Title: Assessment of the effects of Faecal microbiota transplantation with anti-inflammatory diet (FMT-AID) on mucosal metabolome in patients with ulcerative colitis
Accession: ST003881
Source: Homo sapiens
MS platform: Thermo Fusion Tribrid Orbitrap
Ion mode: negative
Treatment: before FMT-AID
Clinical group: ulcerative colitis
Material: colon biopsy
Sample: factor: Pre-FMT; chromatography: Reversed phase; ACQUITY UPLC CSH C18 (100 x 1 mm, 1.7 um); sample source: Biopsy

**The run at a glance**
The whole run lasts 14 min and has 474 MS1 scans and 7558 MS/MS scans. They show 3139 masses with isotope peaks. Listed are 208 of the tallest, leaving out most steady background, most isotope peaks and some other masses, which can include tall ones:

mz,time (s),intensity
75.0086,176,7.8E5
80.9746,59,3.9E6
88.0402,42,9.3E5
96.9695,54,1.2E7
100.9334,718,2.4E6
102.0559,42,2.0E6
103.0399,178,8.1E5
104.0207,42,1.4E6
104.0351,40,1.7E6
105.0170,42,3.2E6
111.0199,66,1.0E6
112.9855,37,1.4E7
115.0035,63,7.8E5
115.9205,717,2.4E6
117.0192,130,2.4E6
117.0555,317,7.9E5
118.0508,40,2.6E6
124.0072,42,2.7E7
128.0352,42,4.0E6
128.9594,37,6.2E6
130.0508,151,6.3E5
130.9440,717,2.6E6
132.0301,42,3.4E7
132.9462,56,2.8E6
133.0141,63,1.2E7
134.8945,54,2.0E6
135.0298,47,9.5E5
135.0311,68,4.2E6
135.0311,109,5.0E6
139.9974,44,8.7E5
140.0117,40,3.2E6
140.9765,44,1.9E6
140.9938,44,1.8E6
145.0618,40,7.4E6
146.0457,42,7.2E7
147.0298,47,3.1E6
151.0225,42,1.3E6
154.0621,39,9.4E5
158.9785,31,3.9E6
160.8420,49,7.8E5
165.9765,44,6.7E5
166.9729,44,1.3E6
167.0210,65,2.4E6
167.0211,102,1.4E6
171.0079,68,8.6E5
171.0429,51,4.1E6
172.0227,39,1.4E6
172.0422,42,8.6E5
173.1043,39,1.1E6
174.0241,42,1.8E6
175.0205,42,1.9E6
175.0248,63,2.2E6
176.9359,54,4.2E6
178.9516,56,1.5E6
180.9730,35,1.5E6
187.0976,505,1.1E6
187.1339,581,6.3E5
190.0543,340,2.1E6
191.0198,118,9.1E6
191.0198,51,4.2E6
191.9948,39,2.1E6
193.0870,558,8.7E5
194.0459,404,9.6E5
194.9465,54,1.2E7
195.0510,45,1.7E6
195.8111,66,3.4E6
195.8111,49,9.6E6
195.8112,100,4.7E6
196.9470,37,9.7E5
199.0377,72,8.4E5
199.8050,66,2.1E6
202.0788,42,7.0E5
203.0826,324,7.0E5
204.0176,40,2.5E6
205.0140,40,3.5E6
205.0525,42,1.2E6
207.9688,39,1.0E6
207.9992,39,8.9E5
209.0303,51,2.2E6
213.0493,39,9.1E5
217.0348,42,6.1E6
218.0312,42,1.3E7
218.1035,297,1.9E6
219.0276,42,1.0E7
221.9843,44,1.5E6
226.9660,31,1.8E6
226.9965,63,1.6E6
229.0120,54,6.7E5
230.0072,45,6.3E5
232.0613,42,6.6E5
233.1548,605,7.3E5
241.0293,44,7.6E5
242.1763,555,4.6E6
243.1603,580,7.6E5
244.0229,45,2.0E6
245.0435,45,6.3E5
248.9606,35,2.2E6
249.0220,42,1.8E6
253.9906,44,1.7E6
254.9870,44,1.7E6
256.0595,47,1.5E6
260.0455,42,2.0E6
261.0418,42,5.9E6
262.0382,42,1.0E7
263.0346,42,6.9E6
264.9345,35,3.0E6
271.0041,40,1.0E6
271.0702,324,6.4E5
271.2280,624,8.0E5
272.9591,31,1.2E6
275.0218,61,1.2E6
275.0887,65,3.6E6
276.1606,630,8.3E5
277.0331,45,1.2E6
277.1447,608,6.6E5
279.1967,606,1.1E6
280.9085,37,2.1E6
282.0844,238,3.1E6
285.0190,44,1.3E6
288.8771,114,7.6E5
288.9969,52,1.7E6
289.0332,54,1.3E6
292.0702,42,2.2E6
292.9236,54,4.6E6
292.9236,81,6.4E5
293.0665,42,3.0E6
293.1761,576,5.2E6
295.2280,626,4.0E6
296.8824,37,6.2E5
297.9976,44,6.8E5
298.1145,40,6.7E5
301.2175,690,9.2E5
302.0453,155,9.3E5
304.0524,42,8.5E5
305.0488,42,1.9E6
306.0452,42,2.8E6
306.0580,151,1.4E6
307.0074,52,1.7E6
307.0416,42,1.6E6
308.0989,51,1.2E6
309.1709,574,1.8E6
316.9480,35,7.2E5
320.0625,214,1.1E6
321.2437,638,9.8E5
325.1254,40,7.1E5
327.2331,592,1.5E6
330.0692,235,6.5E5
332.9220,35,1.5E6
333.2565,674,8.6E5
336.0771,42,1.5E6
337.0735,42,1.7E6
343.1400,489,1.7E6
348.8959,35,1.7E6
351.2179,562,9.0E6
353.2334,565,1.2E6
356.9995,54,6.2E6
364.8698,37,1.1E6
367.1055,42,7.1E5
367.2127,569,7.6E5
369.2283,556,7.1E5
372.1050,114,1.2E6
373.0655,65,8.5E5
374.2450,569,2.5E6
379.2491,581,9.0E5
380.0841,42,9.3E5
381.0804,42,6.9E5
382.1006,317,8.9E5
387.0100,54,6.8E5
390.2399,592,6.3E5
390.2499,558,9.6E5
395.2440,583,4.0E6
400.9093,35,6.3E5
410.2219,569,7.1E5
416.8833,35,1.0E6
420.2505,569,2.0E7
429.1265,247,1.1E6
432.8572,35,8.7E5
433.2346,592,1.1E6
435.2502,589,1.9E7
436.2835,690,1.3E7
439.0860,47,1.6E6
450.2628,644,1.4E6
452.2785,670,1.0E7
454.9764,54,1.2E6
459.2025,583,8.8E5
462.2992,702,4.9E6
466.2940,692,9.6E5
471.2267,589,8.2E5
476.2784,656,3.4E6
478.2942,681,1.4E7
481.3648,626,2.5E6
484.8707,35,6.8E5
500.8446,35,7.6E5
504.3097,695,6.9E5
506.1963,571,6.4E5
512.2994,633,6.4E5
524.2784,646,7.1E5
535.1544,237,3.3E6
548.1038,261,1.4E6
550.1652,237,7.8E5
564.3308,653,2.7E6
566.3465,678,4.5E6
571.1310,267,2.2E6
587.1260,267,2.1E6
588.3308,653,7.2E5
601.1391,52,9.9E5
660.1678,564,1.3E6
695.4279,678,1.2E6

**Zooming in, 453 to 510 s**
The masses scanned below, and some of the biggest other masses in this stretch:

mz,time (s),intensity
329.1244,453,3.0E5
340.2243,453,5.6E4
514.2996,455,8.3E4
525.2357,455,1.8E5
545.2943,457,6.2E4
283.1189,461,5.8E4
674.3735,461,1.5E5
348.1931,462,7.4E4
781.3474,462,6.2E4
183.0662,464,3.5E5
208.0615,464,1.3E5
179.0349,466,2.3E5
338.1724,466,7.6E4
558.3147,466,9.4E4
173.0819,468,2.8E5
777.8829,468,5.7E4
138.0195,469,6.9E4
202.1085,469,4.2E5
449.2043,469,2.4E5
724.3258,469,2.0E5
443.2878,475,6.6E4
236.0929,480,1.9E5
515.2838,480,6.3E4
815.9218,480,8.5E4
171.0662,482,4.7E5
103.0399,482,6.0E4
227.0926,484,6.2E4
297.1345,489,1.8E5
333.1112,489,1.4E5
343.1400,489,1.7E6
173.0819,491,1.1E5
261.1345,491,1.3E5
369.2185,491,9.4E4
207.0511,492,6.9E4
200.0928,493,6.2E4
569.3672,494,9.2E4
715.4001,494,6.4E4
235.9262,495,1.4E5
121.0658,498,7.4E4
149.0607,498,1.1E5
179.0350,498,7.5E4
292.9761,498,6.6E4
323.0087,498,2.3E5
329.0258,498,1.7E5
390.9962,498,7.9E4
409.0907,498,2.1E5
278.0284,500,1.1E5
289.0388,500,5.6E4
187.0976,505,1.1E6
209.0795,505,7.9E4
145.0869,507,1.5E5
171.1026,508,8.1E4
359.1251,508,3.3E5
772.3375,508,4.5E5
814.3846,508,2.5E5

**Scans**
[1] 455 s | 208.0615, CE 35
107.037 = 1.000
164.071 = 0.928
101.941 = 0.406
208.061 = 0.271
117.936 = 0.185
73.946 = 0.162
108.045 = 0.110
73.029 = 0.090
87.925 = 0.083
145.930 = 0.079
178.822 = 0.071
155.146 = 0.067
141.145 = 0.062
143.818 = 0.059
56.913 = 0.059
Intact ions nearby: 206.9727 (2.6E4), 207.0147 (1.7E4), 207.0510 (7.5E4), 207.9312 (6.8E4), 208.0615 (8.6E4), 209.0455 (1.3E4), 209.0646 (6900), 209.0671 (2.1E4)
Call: Ion formula probably C10H10NO4-. A better scan would help confirm this.
Peaks: 73.029: C3H5O2-; 107.037: C6H5NO-•; 108.045: C6H6NO-; 164.071: C9H10NO2- loss of CO2; 208.061: C10H10NO4- (precursor)

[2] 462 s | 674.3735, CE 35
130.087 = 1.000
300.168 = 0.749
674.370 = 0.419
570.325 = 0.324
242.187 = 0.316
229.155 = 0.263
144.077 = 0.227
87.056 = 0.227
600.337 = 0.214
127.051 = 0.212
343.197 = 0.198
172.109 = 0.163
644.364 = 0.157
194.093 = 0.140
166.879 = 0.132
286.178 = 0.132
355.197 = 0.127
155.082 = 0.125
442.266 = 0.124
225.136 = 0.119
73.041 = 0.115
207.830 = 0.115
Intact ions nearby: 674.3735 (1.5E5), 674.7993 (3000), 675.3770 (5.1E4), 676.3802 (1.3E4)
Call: The ion is C29H52N7O11-.
Peaks: 73.041: C2H5N2O-; 87.056: C3H7N2O-; 127.051: C5H7N2O2-; 130.087: C6H12NO2-; 144.077: C5H10N3O2-; 155.082: C7H11N2O2-; 172.109: C7H14N3O2-; 194.093: C9H12N3O2-; 225.136: C10H17N4O2-; 229.155: C11H21N2O3-; 242.187: C12H24N3O2-; 286.178: C14H20N7-; 300.168: C12H22N5O4-; 343.197: C14H31O9-; 570.325: C25H44N7O8-; 600.337: C28H48N4O10-•; 674.370: C29H52N7O11- (precursor)

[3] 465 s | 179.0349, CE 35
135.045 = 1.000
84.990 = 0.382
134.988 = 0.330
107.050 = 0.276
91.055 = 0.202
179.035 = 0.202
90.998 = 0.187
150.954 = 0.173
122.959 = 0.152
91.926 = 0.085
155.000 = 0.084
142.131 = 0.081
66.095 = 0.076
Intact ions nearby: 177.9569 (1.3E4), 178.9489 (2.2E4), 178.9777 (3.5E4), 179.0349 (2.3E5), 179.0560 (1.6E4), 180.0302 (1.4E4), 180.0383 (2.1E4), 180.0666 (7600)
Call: C9H7O4-; most likely C9H8O4 as [M-H]-. No structure assigned.
Peaks: 91.055: C7H7- loss of C2O4; 107.050: C7H7O- loss of C2O3; 135.045: C8H7O2- loss of CO2; 179.035: C9H7O4- (precursor)
Chance of each structure for C9H8O4 [M-H]-: Phenylmalonic acid, O=C(O)C(C(=O)O)c1ccccc1, p=6%; 4-Hydroxyphenylpyruvate, O=C(O)C(=O)Cc1ccc(O)cc1, p=4%; none of these, p=90%

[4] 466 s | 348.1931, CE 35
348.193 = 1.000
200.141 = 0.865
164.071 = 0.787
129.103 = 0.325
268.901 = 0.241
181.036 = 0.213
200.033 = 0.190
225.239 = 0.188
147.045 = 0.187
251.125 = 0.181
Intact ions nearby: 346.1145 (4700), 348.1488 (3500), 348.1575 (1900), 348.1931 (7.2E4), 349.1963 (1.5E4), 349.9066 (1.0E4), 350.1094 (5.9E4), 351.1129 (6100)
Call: C18H26N3O4-; most likely C18H27N3O4 as [M-H]-. No structure assigned.
Peaks: 129.103: C6H13N2O-; 147.045: C9H7O2-; 164.071: C9H10NO2-; 200.141: C9H18N3O2-; 348.193: C18H26N3O4- (precursor)
Chance of each structure for C18H27N3O4 [M-H]-: Leu-Ala-Phe, CC(C)CC(N)C(=O)NC(C)C(=O)NC(Cc1ccccc1)C(=O)O, p=43%; Ala-Leu-Phe, CC(C)CC(NC(=O)C(C)N)C(=O)NC(Cc1ccccc1)C(=O)O, p=8%; Ile-Ala-Phe, CCC(C)C(N)C(=O)NC(C)C(=O)NC(Cc1ccccc1)C(=O)O, p=6%; Ala-Ile-Phe, CCC(C)C(NC(=O)C(C)N)C(=O)NC(Cc1ccccc1)C(=O)O, p=6%; none of these, p=37%

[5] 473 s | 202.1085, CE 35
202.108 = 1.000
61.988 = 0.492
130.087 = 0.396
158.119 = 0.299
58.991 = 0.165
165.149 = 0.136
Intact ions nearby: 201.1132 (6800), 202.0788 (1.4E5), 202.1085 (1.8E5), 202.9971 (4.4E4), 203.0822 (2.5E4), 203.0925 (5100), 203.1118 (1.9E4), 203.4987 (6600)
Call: The ion is C9H16NO4-.
Peaks: 130.087: C6H12NO2- loss of C3H4O2; 158.119: C8H16NO2- loss of CO2; 202.108: C9H16NO4- (precursor)

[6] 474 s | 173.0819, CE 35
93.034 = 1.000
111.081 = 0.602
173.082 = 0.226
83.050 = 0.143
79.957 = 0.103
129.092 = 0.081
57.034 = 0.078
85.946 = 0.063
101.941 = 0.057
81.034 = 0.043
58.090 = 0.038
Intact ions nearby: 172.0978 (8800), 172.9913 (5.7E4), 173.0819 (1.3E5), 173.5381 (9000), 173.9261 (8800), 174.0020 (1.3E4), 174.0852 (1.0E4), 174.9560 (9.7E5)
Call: C8H14O4, [M-H]-: Suberic acid or an isomer (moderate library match). O=C(O)CCCCCCC(=O)O.
Peaks: 57.034: C3H5O-; 81.034: C5H5O- loss of C3H8O3; 83.050: C5H7O- loss of C3H6O3; 93.034: C6H5O-; 111.081: C7H11O- loss of CH2O3; 129.092: C7H13O2- loss of CO2; 173.082: C8H13O4- (precursor)

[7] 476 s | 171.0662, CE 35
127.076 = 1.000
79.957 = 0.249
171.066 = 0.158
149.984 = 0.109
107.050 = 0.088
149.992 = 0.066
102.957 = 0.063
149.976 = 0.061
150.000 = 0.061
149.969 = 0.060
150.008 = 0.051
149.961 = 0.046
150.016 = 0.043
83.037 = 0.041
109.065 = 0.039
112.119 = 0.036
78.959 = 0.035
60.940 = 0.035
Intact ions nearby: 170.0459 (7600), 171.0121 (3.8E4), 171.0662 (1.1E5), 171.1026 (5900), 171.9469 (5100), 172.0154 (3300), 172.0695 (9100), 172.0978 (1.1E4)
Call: C8H11O4-; most likely C8H12O4 as [M-H]-. No structure assigned.
Peaks: 107.050: C7H7O- loss of CH2O2 + H2O; 127.076: C7H11O2- loss of CO2; 171.066: C8H11O4- (precursor)
Chance of each structure for C8H12O4 [M-H]-: 1,4-Cyclohexanedicarboxylic acid, O=C(O)C1CCC(C(=O)O)CC1, p=7%; 2-(1-Methylethylidene)pentanedioic acid, CC(C)=C(CCC(=O)O)C(=O)O, p=5%; 2,3-dimethylhex-2-enedioic acid, CC(CCC(=O)O)=C(C)C(=O)O, p=5%; none of these, p=83%

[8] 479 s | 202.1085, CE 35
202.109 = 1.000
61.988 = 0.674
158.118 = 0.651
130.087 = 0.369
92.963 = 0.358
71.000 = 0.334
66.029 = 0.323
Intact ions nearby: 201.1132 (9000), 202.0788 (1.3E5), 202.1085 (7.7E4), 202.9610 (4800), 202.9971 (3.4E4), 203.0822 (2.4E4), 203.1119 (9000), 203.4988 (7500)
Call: The ion is C9H16NO4-. Likely class: Carboxylic acids and derivatives.
Peaks: 130.087: C6H12NO2- loss of C3H4O2; 158.118: C8H16NO2- loss of CO2; 202.109: C9H16NO4- (precursor)

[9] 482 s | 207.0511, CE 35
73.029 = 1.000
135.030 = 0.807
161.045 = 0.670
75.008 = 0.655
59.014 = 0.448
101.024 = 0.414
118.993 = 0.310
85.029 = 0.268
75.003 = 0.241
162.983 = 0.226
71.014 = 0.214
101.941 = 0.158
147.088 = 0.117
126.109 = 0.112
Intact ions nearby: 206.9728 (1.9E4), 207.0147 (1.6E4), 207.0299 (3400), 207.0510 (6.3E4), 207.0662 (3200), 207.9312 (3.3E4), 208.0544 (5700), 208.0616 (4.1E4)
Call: The ion is C7H11O7-.
Peaks: 59.014: C2H3O2-; 71.014: C3H3O2-; 73.029: C3H5O2-; 75.008: C2H3O3-; 85.029: C4H5O2-; 101.024: C4H5O3-; 135.030: C4H7O5- loss of C3H4O2; 161.045: C6H9O5- loss of CH2O2

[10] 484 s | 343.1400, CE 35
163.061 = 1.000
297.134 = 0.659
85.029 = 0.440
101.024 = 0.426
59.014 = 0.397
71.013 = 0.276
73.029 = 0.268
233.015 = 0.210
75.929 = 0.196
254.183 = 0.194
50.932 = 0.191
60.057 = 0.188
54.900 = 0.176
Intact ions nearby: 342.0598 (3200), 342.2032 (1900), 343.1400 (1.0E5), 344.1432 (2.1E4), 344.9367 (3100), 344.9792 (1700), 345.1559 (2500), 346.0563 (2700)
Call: The ion is C16H23O8-.
Peaks: 59.014: C2H3O2-; 71.013: C3H3O2-; 73.029: C3H5O2-; 85.029: C4H5O2-; 101.024: C4H5O3-; 163.061: C6H11O5-; 297.134: C15H21O6- loss of CH2O2

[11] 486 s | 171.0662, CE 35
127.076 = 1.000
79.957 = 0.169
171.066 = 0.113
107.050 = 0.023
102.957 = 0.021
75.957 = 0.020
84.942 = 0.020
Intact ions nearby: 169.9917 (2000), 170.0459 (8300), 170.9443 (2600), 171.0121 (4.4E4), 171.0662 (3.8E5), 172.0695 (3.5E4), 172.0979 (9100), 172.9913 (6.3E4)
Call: C8H11O4-; most likely C8H12O4 as [M-H]-. No structure assigned.
Peaks: 127.076: C7H11O2- loss of CO2; 171.066: C8H11O4- (precursor)
Chance of each structure for C8H12O4 [M-H]-: 1,4-Cyclohexanedicarboxylic acid, O=C(O)C1CCC(C(=O)O)CC1, p=23%; 1,2-Cyclohexanedicarboxylic acid, O=C(O)C1CCCCC1C(=O)O, p=7%; 1,3-Cyclohexanedicarboxylic acid, O=C(O)C1CCCC(C(=O)O)C1, p=6%; cyclohexane-1,1-dicarboxylic acid, O=C(O)C1(C(=O)O)CCCCC1, p=3%; none of these, p=61%

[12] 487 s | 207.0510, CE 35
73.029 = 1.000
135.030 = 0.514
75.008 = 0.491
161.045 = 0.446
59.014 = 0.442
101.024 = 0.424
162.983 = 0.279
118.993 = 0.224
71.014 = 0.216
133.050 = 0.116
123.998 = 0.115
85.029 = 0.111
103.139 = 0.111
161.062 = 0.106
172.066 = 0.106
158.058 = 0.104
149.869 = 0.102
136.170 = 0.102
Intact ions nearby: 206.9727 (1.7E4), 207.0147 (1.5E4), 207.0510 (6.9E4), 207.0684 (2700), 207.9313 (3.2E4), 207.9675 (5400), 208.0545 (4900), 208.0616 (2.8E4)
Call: The ion is C7H11O7-.
Peaks: 59.014: C2H3O2-; 71.014: C3H3O2-; 73.029: C3H5O2-; 75.008: C2H3O3-; 85.029: C4H5O2-; 101.024: C4H5O3-; 133.050: C5H9O4- loss of C2H2O3; 135.030: C4H7O5- loss of C3H4O2; 161.045: C6H9O5- loss of CH2O2

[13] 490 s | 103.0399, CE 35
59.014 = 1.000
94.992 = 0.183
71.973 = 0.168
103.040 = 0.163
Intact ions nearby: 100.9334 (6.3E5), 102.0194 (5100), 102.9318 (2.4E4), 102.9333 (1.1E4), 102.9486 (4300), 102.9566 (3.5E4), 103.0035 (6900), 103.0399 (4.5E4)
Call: The ion is C4H7O3-.
Peaks: 59.014: C2H3O2- loss of C2H4O; 103.040: C4H7O3- (precursor)

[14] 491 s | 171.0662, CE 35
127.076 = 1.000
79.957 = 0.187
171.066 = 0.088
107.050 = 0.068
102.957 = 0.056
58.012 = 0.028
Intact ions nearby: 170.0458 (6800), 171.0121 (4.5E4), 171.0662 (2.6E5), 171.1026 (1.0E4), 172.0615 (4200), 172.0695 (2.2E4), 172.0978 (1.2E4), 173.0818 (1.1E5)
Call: C8H11O4-; most likely C8H12O4 as [M-H]-. No structure assigned.
Peaks: 107.050: C7H7O- loss of CH2O2 + H2O; 127.076: C7H11O2- loss of CO2; 171.066: C8H11O4- (precursor)
Chance of each structure for C8H12O4 [M-H]-: 1,4-Cyclohexanedicarboxylic acid, O=C(O)C1CCC(C(=O)O)CC1, p=23%; 1,2-Cyclohexanedicarboxylic acid, O=C(O)C1CCCCC1C(=O)O, p=7%; 1,3-Cyclohexanedicarboxylic acid, O=C(O)C1CCCC(C(=O)O)C1, p=6%; cyclohexane-1,1-dicarboxylic acid, O=C(O)C1(C(=O)O)CCCCC1, p=3%; none of these, p=61%

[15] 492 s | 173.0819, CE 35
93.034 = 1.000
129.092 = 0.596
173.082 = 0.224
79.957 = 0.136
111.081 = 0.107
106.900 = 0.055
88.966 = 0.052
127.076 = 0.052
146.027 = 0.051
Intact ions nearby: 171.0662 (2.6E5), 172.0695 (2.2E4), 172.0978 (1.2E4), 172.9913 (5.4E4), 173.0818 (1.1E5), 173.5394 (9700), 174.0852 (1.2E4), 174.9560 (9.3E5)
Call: The ion is C8H13O4-.
Peaks: 93.034: C6H5O-; 111.081: C7H11O- loss of CH2O3; 127.076: C7H11O2- loss of CH2O2; 129.092: C7H13O2- loss of CO2; 173.082: C8H13O4- (precursor)

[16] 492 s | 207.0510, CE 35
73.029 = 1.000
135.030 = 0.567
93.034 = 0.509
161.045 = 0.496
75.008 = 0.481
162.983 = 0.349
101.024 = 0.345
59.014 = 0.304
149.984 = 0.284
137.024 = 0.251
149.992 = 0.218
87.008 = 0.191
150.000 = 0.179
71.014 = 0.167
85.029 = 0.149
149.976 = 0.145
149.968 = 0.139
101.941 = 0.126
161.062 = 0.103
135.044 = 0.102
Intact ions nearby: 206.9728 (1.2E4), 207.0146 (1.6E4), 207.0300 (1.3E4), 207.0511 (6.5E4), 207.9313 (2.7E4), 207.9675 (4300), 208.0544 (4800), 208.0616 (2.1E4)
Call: The ion is C7H11O7-.
Peaks: 59.014: C2H3O2-; 71.014: C3H3O2-; 73.029: C3H5O2-; 75.008: C2H3O3-; 85.029: C4H5O2-; 87.008: C3H3O3-; 93.034: C6H5O-; 101.024: C4H5O3-; 135.030: C4H7O5- loss of C3H4O2; 161.045: C6H9O5- loss of CH2O2

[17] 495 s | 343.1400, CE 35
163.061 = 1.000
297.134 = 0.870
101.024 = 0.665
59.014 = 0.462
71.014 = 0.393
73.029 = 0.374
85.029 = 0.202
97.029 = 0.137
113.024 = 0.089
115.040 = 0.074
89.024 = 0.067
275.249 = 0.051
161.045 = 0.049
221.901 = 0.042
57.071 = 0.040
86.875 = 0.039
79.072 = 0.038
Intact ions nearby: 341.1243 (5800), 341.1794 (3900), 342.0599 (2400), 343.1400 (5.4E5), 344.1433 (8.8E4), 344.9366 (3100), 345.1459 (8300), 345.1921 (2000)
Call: The ion is C16H23O8-.
Peaks: 57.071: C4H9-; 59.014: C2H3O2-; 71.014: C3H3O2-; 73.029: C3H5O2-; 85.029: C4H5O2-; 89.024: C3H5O3-; 97.029: C5H5O2-; 101.024: C4H5O3-; 113.024: C5H5O3-; 115.040: C5H7O3-; 161.045: C6H9O5-; 163.061: C6H11O5-; 297.134: C15H21O6- loss of CH2O2

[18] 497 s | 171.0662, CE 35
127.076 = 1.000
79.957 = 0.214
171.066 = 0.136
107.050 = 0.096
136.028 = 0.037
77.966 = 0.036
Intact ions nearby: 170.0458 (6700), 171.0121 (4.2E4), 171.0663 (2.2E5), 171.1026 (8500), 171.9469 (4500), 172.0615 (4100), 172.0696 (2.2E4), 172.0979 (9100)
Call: C8H11O4-; most likely C8H12O4 as [M-H]-. No structure assigned.
Peaks: 107.050: C7H7O- loss of CH2O2 + H2O; 127.076: C7H11O2- loss of CO2; 171.066: C8H11O4- (precursor)
Chance of each structure for C8H12O4 [M-H]-: 1,4-Cyclohexanedicarboxylic acid, O=C(O)C1CCC(C(=O)O)CC1, p=23%; 1,2-Cyclohexanedicarboxylic acid, O=C(O)C1CCCCC1C(=O)O, p=7%; 1,3-Cyclohexanedicarboxylic acid, O=C(O)C1CCCC(C(=O)O)C1, p=6%; cyclohexane-1,1-dicarboxylic acid, O=C(O)C1(C(=O)O)CCCCC1, p=3%; none of these, p=61%

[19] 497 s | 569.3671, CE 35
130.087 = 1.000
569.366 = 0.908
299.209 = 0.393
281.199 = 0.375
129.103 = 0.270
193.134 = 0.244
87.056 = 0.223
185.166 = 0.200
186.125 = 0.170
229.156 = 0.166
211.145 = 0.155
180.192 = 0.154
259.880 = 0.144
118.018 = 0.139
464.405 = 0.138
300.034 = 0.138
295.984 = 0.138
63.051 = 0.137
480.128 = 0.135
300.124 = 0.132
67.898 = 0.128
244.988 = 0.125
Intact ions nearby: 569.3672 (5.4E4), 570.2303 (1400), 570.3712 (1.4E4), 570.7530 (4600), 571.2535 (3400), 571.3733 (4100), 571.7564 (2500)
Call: C27H49N6O7-; most likely C27H50N6O7 as [M-H]-. No structure assigned.
Peaks: 87.056: C3H7N2O-; 129.103: C6H13N2O-; 130.087: C6H12NO2-; 185.166: C10H21N2O-; 186.125: C8H16N3O2-; 193.134: C11H17N2O-; 211.145: C11H19N2O2-; 229.156: C11H21N2O3-; 281.199: C14H25N4O2-; 299.209: C14H27N4O3-; 569.366: C27H49N6O7- (precursor)

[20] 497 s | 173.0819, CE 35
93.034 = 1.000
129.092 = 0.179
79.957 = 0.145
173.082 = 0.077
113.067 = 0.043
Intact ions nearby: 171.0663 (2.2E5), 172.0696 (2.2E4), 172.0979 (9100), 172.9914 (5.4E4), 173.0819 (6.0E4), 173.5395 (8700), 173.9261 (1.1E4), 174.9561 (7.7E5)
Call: The ion is C8H13O4-.
Peaks: 93.034: C6H5O-; 129.092: C7H13O2- loss of CO2; 173.082: C8H13O4- (precursor)

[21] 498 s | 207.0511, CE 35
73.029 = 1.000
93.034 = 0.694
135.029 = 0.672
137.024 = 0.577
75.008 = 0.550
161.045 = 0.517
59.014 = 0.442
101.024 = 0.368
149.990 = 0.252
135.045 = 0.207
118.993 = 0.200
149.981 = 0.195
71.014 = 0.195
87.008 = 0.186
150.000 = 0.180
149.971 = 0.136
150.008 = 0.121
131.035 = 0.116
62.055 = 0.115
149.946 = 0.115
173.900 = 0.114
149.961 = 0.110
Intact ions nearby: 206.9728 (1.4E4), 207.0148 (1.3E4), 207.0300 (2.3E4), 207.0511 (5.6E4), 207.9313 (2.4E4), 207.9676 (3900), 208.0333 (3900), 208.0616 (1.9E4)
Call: The ion is C7H11O7-.
Peaks: 59.014: C2H3O2-; 71.014: C3H3O2-; 73.029: C3H5O2-; 75.008: C2H3O3-; 87.008: C3H3O3-; 93.034: C6H5O-; 101.024: C4H5O3-; 131.035: C5H7O4- loss of C2H4O3; 135.029: C4H7O5- loss of C3H4O2; 161.045: C6H9O5- loss of CH2O2

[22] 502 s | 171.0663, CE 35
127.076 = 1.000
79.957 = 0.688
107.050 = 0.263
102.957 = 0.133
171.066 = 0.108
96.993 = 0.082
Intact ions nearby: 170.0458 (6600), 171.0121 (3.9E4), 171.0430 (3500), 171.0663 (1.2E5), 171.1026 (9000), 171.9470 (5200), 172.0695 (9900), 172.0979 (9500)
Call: C8H11O4-; most likely C8H12O4 as [M-H]-. No structure assigned.
Peaks: 96.993: C4HO3- loss of C4H10O; 107.050: C7H7O- loss of CH2O2 + H2O; 127.076: C7H11O2- loss of CO2; 171.066: C8H11O4- (precursor)
Chance of each structure for C8H12O4 [M-H]-: 1,4-Cyclohexanedicarboxylic acid, O=C(O)C1CCC(C(=O)O)CC1, p=23%; 1,2-Cyclohexanedicarboxylic acid, O=C(O)C1CCCCC1C(=O)O, p=7%; 1,3-Cyclohexanedicarboxylic acid, O=C(O)C1CCCC(C(=O)O)C1, p=6%; cyclohexane-1,1-dicarboxylic acid, O=C(O)C1(C(=O)O)CCCCC1, p=3%; none of these, p=61%

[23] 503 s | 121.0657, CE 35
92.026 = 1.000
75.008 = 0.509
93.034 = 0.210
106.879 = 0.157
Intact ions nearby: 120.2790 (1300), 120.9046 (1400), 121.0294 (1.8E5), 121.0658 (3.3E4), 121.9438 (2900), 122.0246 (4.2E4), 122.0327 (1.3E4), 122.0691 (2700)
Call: The ion is C8H9O-.
Peaks: 92.026: C6H4O-•; 93.034: C6H5O- loss of C2H4

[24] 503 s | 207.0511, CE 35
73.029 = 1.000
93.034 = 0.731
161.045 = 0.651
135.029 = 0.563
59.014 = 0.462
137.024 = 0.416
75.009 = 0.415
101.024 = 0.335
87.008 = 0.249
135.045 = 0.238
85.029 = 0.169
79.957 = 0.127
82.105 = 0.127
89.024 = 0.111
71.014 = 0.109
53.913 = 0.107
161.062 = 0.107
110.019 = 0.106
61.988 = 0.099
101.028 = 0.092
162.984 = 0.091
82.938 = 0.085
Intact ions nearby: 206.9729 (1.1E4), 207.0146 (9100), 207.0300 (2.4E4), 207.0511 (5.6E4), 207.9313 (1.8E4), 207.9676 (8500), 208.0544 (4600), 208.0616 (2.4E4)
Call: The ion is C7H11O7-.
Peaks: 59.014: C2H3O2-; 71.014: C3H3O2-; 73.029: C3H5O2-; 75.009: C2H3O3-; 85.029: C4H5O2-; 87.008: C3H3O3-; 89.024: C3H5O3-; 93.034: C6H5O-; 101.024: C4H5O3-; 135.029: C4H7O5- loss of C3H4O2; 161.045: C6H9O5- loss of CH2O2

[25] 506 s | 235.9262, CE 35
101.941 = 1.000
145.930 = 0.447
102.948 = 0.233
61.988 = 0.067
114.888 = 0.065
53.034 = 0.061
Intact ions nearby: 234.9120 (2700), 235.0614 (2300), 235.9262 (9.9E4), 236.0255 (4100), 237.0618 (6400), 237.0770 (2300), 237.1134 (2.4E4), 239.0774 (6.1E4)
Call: Likely inorganic or metal-containing ion.

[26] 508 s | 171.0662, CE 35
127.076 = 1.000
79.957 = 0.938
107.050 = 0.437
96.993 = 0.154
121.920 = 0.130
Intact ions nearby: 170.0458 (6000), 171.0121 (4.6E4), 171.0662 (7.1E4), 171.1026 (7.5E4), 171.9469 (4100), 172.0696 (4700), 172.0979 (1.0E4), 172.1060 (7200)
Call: C8H11O4-; most likely C8H12O4 as [M-H]-. No structure assigned.
Peaks: 96.993: C4HO3- loss of C4H10O; 107.050: C7H7O- loss of CH2O2 + H2O; 127.076: C7H11O2- loss of CO2
Chance of each structure for C8H12O4 [M-H]-: 1,4-Cyclohexanedicarboxylic acid, O=C(O)C1CCC(C(=O)O)CC1, p=23%; 1,2-Cyclohexanedicarboxylic acid, O=C(O)C1CCCCC1C(=O)O, p=7%; 1,3-Cyclohexanedicarboxylic acid, O=C(O)C1CCCC(C(=O)O)C1, p=6%; cyclohexane-1,1-dicarboxylic acid, O=C(O)C1(C(=O)O)CCCCC1, p=3%; none of these, p=61%

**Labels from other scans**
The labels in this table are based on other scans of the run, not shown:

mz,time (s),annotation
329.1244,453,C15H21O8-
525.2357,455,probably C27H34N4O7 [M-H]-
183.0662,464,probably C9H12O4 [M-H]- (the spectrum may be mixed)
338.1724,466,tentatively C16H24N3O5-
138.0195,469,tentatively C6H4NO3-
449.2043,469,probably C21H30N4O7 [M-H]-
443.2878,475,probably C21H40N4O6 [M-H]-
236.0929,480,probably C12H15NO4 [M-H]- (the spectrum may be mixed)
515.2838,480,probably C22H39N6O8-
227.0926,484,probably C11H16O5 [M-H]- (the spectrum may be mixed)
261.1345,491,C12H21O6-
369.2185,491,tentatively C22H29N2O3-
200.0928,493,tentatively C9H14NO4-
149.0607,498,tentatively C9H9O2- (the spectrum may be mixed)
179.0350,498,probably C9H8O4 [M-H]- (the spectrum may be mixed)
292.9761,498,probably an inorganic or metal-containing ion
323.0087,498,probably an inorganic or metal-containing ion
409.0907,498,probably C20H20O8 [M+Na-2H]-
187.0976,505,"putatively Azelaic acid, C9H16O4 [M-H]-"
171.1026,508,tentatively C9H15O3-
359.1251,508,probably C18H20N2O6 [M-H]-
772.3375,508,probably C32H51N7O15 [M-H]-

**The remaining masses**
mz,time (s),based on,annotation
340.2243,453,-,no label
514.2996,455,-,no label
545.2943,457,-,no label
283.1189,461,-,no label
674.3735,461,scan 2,C29H52N7O11-
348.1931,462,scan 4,probably C18H27N3O4 [M-H]-
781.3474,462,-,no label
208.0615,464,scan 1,tentatively C10H10NO4-
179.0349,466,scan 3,probably C9H8O4 [M-H]-
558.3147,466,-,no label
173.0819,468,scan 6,"tentatively Suberic acid or an isomer, C8H14O4 [M-H]-"
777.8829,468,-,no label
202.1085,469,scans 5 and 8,C9H16NO4-
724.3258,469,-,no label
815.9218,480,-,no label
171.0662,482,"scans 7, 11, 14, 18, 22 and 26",probably C8H12O4 [M-H]-
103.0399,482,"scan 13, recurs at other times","C4H7O3- (perhaps background, or a peak's tail)"
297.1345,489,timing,probably [M-H]- of the molecule that gives 343.1400 (C15H22O6)
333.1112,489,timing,probably [M+Cl]- of the molecule that gives 343.1400 (C15H22O6)
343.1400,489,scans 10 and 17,"C16H23O8-, which with 297.1345 and 333.1112 fits [M+HCOO]- of C15H22O6"
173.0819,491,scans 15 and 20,C8H13O4-
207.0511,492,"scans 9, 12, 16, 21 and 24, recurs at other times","C7H11O7- (perhaps background, or a peak's tail)"
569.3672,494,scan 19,probably C27H50N6O7 [M-H]-
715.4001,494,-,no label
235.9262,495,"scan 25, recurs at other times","probably an inorganic or metal-containing ion (perhaps background, or a peak's tail)"
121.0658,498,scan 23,C8H9O-
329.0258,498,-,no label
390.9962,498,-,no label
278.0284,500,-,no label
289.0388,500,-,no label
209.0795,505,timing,probably [M+Na-2H]- of the molecule that gives 187.0976 (putatively Azelaic acid)
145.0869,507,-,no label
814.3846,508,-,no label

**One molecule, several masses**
- At 489 s, 3 masses probably come from one molecule, C15H22O6: 343.1400 [M+HCOO]-, 297.1345 [M-H]- and 333.1112 [M+Cl]-.
- At 505 s, 2 masses probably come from one molecule, putatively Azelaic acid (C9H16O4): 187.0976 [M-H]- and 209.0795 [M+Na-2H]-.